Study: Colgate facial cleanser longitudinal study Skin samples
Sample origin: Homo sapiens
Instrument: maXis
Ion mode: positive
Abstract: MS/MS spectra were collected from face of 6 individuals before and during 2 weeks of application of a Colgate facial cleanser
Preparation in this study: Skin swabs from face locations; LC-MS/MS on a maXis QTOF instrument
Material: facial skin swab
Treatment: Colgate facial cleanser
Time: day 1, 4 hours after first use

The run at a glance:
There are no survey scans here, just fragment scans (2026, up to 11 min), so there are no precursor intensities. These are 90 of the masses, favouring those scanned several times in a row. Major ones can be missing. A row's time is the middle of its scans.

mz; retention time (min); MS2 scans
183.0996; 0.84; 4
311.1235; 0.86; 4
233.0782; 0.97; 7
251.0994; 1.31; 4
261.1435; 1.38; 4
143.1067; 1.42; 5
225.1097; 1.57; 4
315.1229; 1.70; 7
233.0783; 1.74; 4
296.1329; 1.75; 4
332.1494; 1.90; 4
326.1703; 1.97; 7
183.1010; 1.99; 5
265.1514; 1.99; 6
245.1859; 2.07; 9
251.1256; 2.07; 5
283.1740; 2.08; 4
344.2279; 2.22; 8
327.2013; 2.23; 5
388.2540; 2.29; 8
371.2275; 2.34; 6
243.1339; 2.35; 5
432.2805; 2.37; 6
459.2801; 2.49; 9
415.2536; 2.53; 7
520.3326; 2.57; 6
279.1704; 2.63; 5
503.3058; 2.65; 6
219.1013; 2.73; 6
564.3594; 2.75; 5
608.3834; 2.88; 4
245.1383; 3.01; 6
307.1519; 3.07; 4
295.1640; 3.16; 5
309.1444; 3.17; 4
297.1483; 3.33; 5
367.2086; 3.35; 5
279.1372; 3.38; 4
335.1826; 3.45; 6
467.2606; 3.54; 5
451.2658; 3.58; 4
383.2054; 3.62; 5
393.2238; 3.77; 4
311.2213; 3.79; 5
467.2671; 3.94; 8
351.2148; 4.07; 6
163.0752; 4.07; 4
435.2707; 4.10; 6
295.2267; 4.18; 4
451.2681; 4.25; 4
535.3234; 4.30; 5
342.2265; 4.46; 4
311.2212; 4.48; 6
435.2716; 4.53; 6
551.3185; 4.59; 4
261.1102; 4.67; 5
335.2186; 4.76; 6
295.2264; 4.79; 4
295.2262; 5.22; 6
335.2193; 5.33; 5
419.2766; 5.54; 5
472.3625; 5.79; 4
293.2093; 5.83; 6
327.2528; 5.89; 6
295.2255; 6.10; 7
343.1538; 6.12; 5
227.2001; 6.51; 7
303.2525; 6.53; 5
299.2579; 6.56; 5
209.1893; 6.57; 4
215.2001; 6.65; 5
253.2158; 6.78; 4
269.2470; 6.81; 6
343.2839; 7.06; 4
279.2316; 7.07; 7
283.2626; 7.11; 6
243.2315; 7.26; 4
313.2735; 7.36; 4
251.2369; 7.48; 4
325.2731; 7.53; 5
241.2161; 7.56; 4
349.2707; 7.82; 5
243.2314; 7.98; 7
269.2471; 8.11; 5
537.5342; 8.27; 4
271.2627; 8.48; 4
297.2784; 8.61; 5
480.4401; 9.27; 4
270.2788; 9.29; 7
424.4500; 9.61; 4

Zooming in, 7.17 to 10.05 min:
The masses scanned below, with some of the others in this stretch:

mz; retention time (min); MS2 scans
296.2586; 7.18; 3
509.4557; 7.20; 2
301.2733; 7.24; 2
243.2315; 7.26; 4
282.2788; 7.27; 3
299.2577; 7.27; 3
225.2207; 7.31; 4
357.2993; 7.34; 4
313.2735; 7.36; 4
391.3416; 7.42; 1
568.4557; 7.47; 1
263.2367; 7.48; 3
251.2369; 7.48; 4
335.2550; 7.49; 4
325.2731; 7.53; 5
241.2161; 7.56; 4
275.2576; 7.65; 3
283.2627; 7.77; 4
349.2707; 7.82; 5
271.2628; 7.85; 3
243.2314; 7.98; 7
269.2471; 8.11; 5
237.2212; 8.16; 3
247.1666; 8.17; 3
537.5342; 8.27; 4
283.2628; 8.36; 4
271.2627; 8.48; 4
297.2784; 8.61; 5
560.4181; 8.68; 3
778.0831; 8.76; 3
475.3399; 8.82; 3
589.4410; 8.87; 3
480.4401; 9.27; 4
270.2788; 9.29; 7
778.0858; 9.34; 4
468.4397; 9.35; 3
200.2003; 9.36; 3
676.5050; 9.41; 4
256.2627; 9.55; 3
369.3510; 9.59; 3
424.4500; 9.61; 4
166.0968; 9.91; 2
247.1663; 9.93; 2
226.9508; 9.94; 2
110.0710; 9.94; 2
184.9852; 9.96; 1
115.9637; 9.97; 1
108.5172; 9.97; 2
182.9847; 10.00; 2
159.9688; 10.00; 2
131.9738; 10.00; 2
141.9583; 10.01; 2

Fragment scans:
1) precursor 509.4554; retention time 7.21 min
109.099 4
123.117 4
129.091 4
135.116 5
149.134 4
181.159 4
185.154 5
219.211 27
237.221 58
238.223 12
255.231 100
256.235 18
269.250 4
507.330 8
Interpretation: The ion is C32H61O4+. (p = 1.00).
Annotated peaks:
  135.116 C10H15+
  181.159 C12H21O+
  185.154 C11H21O2+
  219.211 C16H27+
  237.221 C16H29O+
  255.231 C16H31O2+

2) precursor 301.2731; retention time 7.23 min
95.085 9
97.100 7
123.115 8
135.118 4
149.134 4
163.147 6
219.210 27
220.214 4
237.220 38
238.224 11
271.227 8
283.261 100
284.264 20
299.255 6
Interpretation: Likely formula C18H36O3 ([M+H]+, ion C18H37O3+). (p = 0.98). Class: Fatty Acyls.
Possible structures for C18H36O3 [M+H]+ (probability):
  ethyl 16-hydroxyhexadecanoate, CCOC(=O)CCCCCCCCCCCCCCCO: 6%
  ethyl 3-hydroxyhexadecanoate, CCCCCCCCCCCCCC(O)CC(=O)OCC: 5%
  not listed: 89%
Annotated peaks:
  95.085 C7H11+
  97.100 C7H13+
  123.115 C9H15+
  135.118 C10H15+
  163.147 C12H19+
  219.210 C16H27+
  237.220 C16H29O+
  271.227 C16H31O3+
  283.261 C18H35O2+

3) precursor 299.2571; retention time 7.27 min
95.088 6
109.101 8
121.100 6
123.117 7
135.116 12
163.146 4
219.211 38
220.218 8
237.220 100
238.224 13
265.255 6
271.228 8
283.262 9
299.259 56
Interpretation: The ion is C18H35O3+. (p = 1.00).
Annotated peaks:
  109.101 C8H13+
  121.100 C9H13+
  123.117 C9H15+
  135.116 C10H15+
  219.211 C16H27+
  237.220 C16H29O+
  271.228 C16H31O3+
  299.259 precursor

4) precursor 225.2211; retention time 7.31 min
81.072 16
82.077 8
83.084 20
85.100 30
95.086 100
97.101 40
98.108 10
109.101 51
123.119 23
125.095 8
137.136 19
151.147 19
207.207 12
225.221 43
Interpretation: The ion is C15H29O+. (p = 1.00).
Annotated peaks:
  85.100 C6H13+
  95.086 C7H11+
  97.101 C7H13+
  109.101 C8H13+
  125.095 C8H13O+
  151.147 C11H19+
  225.221 precursor

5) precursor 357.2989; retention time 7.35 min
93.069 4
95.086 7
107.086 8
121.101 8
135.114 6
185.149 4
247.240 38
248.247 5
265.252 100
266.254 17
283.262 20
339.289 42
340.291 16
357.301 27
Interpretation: [M+H]+ of C21H40O4. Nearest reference: MG 18:1; the fit is partial. Compound class: monoacylglycerol.
Annotated peaks:
  93.069 C7H9+
  95.086 C7H11+
  107.086 C8H11+
  121.101 C9H13+
  247.240 C18H31+
  265.252 C18H33O+
  283.262 C18H35O2+
  339.289 C21H39O3+
  357.301 precursor

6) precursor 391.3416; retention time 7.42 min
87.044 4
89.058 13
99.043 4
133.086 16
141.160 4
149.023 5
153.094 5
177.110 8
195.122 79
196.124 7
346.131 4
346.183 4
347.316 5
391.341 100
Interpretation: Likely formula C22H46O5 ([M+H]+, ion C22H47O5+). (p = 0.94). Class: Organooxygen compounds.
Possible structures for C22H46O5 [M+H]+ (probability):
  2-[2-[2-(2-tetradecoxyethoxy)ethoxy]ethoxy]ethanol, CCCCCCCCCCCCCCOCCOCCOCCOCCO: 58%
  not listed: 42%
Annotated peaks:
  87.044 C4H7O2+
  99.043 C5H7O2+
  195.122 C8H19O5+
  347.316 C20H43O4+
  391.341 precursor

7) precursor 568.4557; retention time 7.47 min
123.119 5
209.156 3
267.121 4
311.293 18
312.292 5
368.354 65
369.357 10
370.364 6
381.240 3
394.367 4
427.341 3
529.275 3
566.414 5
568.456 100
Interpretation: Likely formula C33H61NO6 ([M+H]+, ion C33H62NO6+). (p = 0.78).
Possible structures for C33H61NO6 [M+H]+ (probability):
  CCCCCCCCCCCCCCCCCC(=O)OCCN1C(C)(C)CC(OC(=O)CCC(=O)O)CC1(C)C (in silico): 21%
  not listed: 79%
Annotated peaks:
  267.121 C14H19O5+
  311.293 C20H39O2+
  368.354 C23H46NO2+
  370.364 C23H48NO2+
  394.367 C25H48NO2+
  427.341 C25H47O5+
  568.456 precursor

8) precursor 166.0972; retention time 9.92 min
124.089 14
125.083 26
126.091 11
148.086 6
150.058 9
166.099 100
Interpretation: Formula candidates: C8H12N3O+, score 0.85. If right, neutral C8H11N3O, [M+H]+. Under C8H12N3O+: peaks explained: 148.086 C8H10N3+, 126.091 C7H12NO+. Precursor loses H2O to 148.086.

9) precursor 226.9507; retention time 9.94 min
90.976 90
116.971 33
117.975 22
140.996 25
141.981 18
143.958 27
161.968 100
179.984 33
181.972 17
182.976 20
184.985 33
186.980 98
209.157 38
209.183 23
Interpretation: Likely salt cluster ion. A better scan would help confirm this. (p = 0.78)

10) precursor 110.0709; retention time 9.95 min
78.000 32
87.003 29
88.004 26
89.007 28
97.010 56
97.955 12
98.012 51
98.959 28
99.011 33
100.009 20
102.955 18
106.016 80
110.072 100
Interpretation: Ion formula probably C5H8N3+. Much of the strong signal is not assigned to this ion.

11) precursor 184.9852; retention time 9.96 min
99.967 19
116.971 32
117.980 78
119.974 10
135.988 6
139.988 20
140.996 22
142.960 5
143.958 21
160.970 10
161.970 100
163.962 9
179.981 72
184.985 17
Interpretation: Likely inorganic or metal-containing ion. (p = 0.80)

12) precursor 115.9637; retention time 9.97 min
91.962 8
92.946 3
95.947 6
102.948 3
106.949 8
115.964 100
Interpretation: Likely inorganic or metal-containing ion. A better scan would help confirm this. (p = 0.69)

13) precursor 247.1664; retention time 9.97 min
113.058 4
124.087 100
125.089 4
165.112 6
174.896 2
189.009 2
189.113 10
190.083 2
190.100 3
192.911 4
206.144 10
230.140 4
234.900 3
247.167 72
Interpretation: Ion formula probably C12H19N6+. (p = 0.74).
Annotated peaks:
  124.087 C6H10N3+
  165.112 C8H13N4+
  189.113 C10H13N4+
  247.167 precursor

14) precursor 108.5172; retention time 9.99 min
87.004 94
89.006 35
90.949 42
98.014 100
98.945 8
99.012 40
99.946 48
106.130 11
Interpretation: Likely inorganic or metal-containing ion. A better scan would help confirm this. (p = 0.75)

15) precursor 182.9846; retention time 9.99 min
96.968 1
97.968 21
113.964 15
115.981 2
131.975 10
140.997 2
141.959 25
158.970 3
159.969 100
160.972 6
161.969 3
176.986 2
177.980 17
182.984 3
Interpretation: Likely inorganic or metal-containing ion. (p = 0.80)

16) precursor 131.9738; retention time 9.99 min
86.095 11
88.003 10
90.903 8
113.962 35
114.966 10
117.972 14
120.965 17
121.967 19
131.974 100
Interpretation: Likely inorganic or metal-containing ion. (p = 0.80)

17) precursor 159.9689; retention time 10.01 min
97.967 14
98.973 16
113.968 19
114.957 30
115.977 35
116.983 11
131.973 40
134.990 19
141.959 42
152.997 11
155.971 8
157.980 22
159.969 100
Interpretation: Ion formula probably C4H2NO4S+. A better scan would help confirm this.

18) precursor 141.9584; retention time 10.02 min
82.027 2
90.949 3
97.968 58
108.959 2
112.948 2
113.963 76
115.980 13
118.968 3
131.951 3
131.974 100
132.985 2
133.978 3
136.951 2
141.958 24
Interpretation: Likely inorganic or metal-containing ion. (p = 0.80)

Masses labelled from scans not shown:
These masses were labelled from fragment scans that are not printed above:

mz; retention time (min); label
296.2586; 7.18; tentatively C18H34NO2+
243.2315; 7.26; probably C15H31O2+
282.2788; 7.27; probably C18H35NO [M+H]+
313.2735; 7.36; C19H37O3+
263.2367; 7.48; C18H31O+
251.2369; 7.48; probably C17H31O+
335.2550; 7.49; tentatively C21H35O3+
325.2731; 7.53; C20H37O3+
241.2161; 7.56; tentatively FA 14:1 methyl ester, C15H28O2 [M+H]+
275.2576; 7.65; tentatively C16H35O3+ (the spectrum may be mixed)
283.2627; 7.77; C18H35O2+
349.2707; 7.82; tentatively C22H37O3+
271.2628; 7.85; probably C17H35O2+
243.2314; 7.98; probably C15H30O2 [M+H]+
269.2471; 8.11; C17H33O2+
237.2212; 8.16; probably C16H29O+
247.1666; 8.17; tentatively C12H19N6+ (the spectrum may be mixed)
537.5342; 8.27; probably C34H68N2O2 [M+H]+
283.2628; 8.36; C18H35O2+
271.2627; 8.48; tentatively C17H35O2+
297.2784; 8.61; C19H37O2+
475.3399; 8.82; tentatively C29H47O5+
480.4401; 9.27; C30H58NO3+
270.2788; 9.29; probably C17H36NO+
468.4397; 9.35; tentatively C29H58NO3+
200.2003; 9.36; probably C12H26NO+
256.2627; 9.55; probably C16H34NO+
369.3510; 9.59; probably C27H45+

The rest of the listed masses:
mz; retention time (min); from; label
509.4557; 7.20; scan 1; C32H61O4+
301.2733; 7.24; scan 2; probably C18H36O3 [M+H]+
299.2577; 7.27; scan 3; C18H35O3+
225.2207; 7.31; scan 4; C15H29O+
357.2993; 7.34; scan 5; tentatively MG 18:1 or an isomer, C21H40O4 [M+H]+
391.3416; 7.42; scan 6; probably C22H46O5 [M+H]+
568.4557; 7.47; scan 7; probably C33H61NO6 [M+H]+
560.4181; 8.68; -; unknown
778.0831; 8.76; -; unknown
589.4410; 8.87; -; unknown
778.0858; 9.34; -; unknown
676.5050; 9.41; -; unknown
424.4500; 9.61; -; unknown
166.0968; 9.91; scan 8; unknown
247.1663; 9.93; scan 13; tentatively C12H19N6+
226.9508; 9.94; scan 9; probably a salt cluster ion
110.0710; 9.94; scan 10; tentatively C5H8N3+ (the spectrum may be mixed)
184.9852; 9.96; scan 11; probably an inorganic or metal-containing ion
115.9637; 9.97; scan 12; probably an inorganic or metal-containing ion
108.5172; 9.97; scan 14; probably an inorganic or metal-containing ion
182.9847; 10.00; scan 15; probably an inorganic or metal-containing ion
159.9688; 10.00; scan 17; tentatively C4H2NO4S+
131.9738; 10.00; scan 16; probably an inorganic or metal-containing ion
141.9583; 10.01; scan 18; probably an inorganic or metal-containing ion